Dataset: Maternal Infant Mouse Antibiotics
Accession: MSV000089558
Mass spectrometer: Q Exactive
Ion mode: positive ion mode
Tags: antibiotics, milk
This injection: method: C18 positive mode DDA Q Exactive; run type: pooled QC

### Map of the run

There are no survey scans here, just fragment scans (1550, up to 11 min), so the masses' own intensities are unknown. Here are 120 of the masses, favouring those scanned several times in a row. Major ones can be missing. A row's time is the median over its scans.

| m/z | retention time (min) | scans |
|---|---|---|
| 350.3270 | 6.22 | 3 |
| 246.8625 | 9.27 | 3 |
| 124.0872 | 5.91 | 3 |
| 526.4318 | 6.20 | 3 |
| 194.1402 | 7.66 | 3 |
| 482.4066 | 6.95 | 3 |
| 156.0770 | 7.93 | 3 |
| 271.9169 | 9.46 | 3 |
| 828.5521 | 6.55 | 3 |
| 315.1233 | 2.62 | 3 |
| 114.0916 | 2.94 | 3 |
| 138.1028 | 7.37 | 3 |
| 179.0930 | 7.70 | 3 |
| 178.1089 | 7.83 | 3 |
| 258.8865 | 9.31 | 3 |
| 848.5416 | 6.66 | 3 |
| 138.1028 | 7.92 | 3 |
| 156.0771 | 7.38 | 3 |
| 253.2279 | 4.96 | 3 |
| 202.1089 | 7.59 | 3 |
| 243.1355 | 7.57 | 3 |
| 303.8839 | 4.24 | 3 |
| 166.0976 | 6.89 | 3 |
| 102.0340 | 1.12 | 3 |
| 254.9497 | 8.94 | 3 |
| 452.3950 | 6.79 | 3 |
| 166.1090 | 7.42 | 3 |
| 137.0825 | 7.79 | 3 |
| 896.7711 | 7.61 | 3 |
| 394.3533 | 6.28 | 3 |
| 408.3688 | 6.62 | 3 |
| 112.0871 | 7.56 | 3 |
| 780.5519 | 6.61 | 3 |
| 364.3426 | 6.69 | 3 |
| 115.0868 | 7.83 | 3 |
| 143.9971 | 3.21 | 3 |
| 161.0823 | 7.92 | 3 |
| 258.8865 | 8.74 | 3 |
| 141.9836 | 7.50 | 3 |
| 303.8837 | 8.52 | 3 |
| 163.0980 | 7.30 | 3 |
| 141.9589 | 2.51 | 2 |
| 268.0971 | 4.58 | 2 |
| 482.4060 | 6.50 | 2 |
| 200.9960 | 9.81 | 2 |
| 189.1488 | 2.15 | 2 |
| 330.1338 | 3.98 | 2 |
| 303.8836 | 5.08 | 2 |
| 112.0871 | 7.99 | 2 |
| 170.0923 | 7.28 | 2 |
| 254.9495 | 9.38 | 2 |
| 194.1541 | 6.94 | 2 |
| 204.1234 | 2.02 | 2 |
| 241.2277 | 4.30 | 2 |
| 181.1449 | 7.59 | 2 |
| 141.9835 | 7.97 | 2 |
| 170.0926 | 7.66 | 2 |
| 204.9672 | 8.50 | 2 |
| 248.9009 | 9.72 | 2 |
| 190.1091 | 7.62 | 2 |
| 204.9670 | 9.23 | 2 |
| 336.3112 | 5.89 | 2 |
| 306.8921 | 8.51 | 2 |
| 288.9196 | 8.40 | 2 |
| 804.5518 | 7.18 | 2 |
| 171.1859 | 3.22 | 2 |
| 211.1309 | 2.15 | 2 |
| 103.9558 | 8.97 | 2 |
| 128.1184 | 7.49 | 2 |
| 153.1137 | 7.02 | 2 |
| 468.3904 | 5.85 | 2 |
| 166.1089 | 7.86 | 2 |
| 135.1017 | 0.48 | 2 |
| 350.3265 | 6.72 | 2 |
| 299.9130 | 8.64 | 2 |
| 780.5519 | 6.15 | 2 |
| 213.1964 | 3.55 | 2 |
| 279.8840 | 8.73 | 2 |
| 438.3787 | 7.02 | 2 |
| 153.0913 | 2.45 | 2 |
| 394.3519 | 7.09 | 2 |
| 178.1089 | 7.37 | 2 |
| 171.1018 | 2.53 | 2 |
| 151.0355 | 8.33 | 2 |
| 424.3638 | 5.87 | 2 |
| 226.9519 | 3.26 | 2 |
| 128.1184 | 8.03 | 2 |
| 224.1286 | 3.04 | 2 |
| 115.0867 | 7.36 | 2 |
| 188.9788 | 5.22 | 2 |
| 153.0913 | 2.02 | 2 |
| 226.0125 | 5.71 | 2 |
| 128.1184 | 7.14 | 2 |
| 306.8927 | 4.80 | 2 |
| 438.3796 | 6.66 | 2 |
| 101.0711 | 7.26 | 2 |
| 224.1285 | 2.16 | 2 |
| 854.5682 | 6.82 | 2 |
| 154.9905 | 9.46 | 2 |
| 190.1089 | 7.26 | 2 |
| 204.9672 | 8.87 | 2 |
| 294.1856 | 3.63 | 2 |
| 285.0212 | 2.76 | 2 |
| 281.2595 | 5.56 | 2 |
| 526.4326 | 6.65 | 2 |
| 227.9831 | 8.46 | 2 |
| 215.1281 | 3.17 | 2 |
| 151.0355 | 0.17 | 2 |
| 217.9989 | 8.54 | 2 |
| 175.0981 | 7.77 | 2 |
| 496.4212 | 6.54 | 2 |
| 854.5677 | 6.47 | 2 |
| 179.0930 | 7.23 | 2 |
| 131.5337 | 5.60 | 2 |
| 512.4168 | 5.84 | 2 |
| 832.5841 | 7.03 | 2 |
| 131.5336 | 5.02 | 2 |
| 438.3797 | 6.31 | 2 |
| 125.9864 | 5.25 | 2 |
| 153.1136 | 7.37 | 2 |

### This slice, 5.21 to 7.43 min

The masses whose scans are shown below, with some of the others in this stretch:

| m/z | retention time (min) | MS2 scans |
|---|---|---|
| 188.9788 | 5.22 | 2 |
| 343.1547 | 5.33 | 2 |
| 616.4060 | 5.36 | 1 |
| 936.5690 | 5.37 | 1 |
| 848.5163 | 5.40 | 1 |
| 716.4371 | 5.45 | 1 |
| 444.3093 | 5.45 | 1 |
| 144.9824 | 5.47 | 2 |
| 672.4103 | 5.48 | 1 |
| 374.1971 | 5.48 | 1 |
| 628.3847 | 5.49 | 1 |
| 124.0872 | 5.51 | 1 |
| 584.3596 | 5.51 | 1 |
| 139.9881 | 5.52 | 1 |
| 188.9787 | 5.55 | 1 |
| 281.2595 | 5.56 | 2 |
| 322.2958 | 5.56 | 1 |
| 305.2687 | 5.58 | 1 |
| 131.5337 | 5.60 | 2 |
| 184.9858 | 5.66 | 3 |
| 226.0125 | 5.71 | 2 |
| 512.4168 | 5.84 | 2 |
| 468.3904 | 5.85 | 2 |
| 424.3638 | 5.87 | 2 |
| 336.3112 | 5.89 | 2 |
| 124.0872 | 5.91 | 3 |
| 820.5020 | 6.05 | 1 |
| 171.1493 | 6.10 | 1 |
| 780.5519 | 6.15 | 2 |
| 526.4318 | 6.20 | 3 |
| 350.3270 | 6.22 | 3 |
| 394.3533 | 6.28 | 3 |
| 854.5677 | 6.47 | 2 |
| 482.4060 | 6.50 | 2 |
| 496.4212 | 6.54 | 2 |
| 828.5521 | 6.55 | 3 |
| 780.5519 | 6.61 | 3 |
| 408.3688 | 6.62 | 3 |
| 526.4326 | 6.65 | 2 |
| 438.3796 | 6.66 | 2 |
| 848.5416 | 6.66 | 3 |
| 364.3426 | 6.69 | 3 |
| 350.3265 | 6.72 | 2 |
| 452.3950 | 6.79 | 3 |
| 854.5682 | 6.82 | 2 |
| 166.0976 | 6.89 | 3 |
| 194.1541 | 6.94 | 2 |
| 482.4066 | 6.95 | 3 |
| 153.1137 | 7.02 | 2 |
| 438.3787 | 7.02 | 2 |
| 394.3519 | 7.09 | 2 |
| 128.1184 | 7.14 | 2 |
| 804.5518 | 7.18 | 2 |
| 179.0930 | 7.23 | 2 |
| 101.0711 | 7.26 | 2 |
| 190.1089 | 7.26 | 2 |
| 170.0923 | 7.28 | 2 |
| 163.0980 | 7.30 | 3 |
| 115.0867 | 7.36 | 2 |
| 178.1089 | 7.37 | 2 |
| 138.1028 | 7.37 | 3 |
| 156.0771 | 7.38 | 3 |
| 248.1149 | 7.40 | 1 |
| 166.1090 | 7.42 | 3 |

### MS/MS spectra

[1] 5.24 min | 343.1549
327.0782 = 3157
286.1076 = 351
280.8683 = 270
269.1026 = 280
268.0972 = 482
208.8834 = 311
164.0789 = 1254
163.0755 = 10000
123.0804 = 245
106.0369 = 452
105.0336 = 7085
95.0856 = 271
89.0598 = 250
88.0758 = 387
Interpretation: Tentatively Di(propylene glycol) dibenzoate, CC(COCC(C)OC(=O)c1ccccc1)OC(=O)c1ccccc1 (C20H22O5, [M+H]+). Class: Benzene and substituted derivatives.
Ranked candidates for C20H22O5 [M+H]+:
- Di(propylene glycol) dibenzoate, CC(COCC(C)OC(=O)c1ccccc1)OC(=O)c1ccccc1: 0.59
- 2-(2-benzoyloxypropoxy)propyl benzoate, CC(COC(=O)c1ccccc1)OCC(C)OC(=O)c1ccccc1: 0.11
- 3-(3-benzoyloxypropoxy)propyl benzoate, O=C(OCCCOCCCOC(=O)c1ccccc1)c1ccccc1: 0.10
- 2-(1-benzoyloxypropan-2-yloxy)propyl benzoate, CC(COC(=O)c1ccccc1)OC(C)COC(=O)c1ccccc1: 0.09
- something else: 0.11

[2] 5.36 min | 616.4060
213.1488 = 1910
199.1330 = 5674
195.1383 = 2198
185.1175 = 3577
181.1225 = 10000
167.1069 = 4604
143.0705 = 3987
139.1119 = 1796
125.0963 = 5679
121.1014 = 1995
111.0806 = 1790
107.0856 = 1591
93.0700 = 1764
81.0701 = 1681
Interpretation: Ion C32H58NO10+, likely [M+NH4]+ of C32H54O10; structure open.

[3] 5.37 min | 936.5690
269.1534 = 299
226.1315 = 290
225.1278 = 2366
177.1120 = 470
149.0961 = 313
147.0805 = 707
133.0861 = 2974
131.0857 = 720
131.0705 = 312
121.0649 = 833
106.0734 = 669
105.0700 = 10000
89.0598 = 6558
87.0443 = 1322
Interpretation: Best ion formula, uncertain: C50H82NO15+.

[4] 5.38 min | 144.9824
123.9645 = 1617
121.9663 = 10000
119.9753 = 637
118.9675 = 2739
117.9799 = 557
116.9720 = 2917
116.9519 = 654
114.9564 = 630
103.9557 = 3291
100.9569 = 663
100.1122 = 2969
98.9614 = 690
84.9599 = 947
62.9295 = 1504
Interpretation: Reads as inorganic or metal-containing ion.

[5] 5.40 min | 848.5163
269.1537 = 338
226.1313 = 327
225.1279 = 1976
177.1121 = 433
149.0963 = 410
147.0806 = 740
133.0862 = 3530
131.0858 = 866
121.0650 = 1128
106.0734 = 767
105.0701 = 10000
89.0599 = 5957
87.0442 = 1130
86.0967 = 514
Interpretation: Ion C46H74NO13+, likely [M+NH4]+ of C46H70O13; structure open.
Ranked candidates for C46H70O13 [M+NH4]+:
- CC(OCCOCCOCCOCCOCCOCCOCCOCCOCCOCCOCCOCCOc1ccc(C(C)c2ccccc2)cc1)c1ccccc1 (in silico): 0.11
- something else: 0.89

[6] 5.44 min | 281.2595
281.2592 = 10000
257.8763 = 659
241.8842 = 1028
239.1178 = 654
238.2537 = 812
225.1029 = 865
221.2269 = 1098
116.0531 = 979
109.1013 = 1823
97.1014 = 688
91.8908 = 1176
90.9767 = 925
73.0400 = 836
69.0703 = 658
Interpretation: Mass differences fit HNCO to 238.2537. Small ions: 109.1013 C8H13+, 97.1014 C7H13+, 73.0400 C2H5N2O+, 69.0703 C5H9+. Formula: undetermined. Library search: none.

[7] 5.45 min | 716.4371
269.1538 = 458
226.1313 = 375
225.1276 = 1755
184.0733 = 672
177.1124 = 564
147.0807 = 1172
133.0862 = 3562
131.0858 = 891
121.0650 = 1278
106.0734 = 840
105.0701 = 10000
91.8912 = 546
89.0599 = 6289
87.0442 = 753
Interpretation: Best ion formula, uncertain: C40H62NO10+.

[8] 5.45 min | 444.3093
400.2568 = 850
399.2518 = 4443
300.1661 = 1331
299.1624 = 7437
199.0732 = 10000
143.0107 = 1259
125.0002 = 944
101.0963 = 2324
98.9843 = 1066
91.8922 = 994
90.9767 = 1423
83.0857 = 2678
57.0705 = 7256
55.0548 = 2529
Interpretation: Mass differences fit C2H7N to 399.2518. Ion C20H47NO7P+, likely [M+NH4]+ of C20H43O7P; structure open.

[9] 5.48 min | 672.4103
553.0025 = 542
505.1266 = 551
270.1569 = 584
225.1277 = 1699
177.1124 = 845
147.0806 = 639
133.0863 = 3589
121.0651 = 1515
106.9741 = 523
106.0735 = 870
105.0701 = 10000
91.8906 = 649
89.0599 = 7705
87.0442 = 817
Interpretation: Best ion formula, uncertain: C33H63KNO10+. This ion alone may not settle the call.

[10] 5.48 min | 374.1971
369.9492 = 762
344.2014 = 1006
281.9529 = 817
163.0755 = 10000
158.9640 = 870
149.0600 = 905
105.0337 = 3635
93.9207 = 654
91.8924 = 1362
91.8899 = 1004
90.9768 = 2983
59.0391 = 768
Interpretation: Ion C21H28NO5+, likely [M+NH4]+ of C21H24O5; structure open. Class: Benzene and substituted derivatives. A better scan would help confirm this.
Ranked candidates for C21H24O5 [M+NH4]+:
- CC(COC(C)C(C)OC(=O)c1ccccc1)OC(=O)c1ccccc1 (in silico): 0.13
- something else: 0.87

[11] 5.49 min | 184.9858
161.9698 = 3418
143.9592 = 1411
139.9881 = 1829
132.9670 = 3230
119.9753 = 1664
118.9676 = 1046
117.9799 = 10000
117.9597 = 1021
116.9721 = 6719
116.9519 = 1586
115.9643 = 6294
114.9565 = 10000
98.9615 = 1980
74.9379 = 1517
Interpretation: Reads as inorganic or metal-containing ion.

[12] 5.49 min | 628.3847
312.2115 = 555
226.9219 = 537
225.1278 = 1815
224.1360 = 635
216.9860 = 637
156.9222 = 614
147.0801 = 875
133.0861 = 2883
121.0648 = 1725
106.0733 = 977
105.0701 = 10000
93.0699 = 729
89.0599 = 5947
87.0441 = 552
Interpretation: Small ions: 133.0861 C6H13O3+, 121.0648 C8H9O+, 105.0701 C8H9+, 93.0699 C7H9+, 89.0599 C4H9O2+. Formula: undetermined. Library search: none.

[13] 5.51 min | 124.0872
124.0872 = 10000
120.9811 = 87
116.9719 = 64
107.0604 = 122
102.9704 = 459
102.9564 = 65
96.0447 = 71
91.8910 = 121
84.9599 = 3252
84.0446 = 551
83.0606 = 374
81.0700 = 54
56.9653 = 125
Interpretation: Best ion formula, uncertain: C6H10N3+. The call may need more than this one scan.

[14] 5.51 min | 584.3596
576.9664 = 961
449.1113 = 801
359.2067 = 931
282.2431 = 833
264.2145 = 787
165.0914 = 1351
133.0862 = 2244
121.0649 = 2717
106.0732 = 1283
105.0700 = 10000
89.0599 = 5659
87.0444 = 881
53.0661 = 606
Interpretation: Small ions: 165.0914 C10H13O2+, 133.0862 C6H13O3+, 121.0649 C8H9O+, 105.0700 C8H9+, 89.0599 C4H9O2+. Ranked ion formulas (unconfirmed): C34H50NO7+, score 0.68. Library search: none.

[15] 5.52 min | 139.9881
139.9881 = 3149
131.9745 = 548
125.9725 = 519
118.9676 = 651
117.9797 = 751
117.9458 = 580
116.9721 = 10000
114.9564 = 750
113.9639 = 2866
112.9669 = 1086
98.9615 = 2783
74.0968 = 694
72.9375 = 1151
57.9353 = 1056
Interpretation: Reads as inorganic or metal-containing ion.

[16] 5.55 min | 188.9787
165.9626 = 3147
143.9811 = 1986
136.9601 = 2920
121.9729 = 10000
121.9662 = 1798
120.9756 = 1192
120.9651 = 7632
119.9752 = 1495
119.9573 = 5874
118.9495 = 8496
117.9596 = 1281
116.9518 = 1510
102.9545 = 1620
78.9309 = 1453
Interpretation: Reads as inorganic or metal-containing ion.

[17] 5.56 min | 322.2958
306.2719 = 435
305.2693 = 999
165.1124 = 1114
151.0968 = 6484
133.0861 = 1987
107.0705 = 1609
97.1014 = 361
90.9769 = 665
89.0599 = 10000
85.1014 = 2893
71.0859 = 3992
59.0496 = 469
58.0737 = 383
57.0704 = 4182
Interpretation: [M+NH4]+ of C17H36O4; probably 2-[2-(2-undecoxyethoxy)ethoxy]ethanol, CCCCCCCCCCCOCCOCCOCCO or a near isomer. Class: Organooxygen compounds.

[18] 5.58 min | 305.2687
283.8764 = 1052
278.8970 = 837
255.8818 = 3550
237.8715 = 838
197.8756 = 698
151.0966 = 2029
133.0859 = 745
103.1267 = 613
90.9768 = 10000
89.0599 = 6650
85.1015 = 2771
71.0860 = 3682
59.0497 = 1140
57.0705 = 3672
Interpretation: Comes out with scan 17, and the two masses fit one molecule, C17H36O4, as [M+NH4]+ there and [M+H]+ here. So this ion is probably C17H37O4+.

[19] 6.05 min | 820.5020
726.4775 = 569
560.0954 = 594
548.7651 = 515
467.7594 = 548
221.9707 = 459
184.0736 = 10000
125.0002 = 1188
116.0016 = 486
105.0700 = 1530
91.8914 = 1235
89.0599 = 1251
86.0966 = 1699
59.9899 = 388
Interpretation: Small ions: 105.0700 C8H9+, 89.0599 C4H9O2+, 86.0966 C5H12N+. Formula: undetermined. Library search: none.

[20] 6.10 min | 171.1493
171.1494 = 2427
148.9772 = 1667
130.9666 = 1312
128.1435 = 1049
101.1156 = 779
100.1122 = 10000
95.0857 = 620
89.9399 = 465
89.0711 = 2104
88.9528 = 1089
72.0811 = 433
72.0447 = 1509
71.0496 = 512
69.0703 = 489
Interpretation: Mass differences fit HNCO to 128.1435. Ion C9H19N2O+, likely [M+H]+ of C9H18N2O; structure open.
Ranked candidates for C9H18N2O [M+H]+:
- 2-amino-N-cyclohexylpropanamide, CC(N)C(=O)NC1CCCCC1: 0.12
- 1-Cyclohexyl-3-ethylurea, CCNC(=O)NC1CCCCC1: 0.11
- something else: 0.77

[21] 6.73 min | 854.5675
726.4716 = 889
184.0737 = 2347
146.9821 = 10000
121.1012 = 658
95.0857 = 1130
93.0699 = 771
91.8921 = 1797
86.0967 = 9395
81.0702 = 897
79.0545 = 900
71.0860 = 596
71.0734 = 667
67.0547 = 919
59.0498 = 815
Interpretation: Ion C48H82NNaO8P+, likely [M+Na]+ of C48H82NO8P; structure open.

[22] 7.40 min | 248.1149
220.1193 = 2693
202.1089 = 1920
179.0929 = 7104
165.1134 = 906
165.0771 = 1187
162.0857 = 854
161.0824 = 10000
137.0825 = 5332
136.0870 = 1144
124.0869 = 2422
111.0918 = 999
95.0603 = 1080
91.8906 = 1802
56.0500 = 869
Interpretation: Mass differences fit CO to 220.1193, CH2O2 to 202.1089. Best ion formula, uncertain: C11H14N5O2+.

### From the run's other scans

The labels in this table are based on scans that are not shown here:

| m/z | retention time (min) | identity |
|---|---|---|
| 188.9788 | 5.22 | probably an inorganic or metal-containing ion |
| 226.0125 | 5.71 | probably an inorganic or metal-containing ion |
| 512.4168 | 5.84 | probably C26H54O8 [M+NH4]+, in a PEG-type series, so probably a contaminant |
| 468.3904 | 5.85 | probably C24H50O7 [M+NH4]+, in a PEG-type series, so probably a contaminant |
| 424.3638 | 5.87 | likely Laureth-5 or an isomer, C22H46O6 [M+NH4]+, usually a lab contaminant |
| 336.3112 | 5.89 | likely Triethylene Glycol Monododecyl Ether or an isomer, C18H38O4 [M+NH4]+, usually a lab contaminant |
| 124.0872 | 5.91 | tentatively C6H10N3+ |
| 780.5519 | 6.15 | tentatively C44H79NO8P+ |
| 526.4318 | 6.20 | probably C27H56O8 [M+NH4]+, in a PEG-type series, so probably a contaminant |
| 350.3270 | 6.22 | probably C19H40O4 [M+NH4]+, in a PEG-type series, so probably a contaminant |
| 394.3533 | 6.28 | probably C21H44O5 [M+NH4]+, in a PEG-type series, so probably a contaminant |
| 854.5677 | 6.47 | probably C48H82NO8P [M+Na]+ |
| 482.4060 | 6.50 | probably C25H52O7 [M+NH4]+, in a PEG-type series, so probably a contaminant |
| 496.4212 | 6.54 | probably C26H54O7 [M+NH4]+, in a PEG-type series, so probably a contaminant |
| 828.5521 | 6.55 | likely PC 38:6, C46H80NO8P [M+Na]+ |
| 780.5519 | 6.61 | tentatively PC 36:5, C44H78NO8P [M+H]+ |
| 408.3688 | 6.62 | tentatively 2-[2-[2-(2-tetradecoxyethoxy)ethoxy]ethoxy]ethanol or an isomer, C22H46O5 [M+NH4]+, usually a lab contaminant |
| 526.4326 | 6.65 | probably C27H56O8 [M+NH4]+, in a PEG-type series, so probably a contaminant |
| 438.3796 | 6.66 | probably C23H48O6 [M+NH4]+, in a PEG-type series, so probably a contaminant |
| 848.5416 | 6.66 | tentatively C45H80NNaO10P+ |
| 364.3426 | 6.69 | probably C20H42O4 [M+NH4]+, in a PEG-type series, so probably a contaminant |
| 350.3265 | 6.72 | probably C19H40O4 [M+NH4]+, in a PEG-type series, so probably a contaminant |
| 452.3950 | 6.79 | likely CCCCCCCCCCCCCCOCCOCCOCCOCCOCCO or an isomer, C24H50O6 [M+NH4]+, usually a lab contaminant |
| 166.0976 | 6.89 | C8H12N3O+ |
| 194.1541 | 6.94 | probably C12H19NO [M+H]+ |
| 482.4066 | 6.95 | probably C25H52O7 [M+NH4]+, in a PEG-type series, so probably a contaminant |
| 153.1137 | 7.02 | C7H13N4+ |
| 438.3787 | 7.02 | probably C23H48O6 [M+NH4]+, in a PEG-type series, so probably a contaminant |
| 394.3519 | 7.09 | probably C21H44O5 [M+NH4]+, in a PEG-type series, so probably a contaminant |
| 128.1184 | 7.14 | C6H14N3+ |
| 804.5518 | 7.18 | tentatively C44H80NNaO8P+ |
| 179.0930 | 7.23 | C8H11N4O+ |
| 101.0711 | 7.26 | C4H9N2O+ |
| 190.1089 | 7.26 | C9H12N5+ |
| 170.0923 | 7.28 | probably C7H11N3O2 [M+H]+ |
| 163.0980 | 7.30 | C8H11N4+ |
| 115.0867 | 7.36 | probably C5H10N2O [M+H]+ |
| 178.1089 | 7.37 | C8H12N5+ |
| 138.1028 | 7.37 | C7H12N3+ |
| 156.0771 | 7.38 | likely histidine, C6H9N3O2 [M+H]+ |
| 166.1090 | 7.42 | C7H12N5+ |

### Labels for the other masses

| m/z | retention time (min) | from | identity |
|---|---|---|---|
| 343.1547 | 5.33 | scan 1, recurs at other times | tentatively Di(propylene glycol) dibenzoate, C20H22O5 [M+H]+, usually a lab contaminant (perhaps background, or a peak's tail) |
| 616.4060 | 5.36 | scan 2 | probably C32H54O10 [M+NH4]+ |
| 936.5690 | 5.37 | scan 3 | tentatively C50H82NO15+ |
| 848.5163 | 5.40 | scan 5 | probably C46H70O13 [M+NH4]+ |
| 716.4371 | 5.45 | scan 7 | tentatively C40H62NO10+ |
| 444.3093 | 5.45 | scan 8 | probably C20H43O7P [M+NH4]+ |
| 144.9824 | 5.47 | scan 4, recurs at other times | probably an inorganic or metal-containing ion (perhaps background, or a peak's tail) |
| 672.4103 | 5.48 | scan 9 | tentatively C33H63KNO10+ |
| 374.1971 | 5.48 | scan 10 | probably C21H24O5 [M+NH4]+ |
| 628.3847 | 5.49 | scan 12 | no label |
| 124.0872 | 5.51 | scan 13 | tentatively C6H10N3+ |
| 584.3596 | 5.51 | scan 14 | no label |
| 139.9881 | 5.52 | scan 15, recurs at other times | probably an inorganic or metal-containing ion (perhaps background, or a peak's tail) |
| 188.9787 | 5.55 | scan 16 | probably an inorganic or metal-containing ion |
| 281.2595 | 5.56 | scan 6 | no label |
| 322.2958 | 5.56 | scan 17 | likely 2-[2-(2-undecoxyethoxy)ethoxy]ethanol or an isomer, C17H36O4 [M+NH4]+, usually a lab contaminant |
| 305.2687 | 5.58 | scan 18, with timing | probably [M+H]+ of the molecule that gives 322.2958 (likely 2-[2-(2-undecoxyethoxy)ethoxy]ethanol or an isomer), usually a lab contaminant |
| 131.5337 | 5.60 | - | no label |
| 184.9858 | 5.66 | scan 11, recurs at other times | probably an inorganic or metal-containing ion (perhaps background, or a peak's tail) |
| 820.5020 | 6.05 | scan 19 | no label |
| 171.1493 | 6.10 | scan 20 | probably C9H18N2O [M+H]+ |
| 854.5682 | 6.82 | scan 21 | probably C48H82NO8P [M+Na]+ |
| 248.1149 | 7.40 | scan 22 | tentatively C11H14N5O2+ |

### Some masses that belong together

- At 5.56 min, 2 masses probably come from one molecule, likely 2-[2-(2-undecoxyethoxy)ethoxy]ethanol or an isomer (C17H36O4), usually a lab contaminant: 322.2958 [M+NH4]+ and 305.2687 [M+H]+.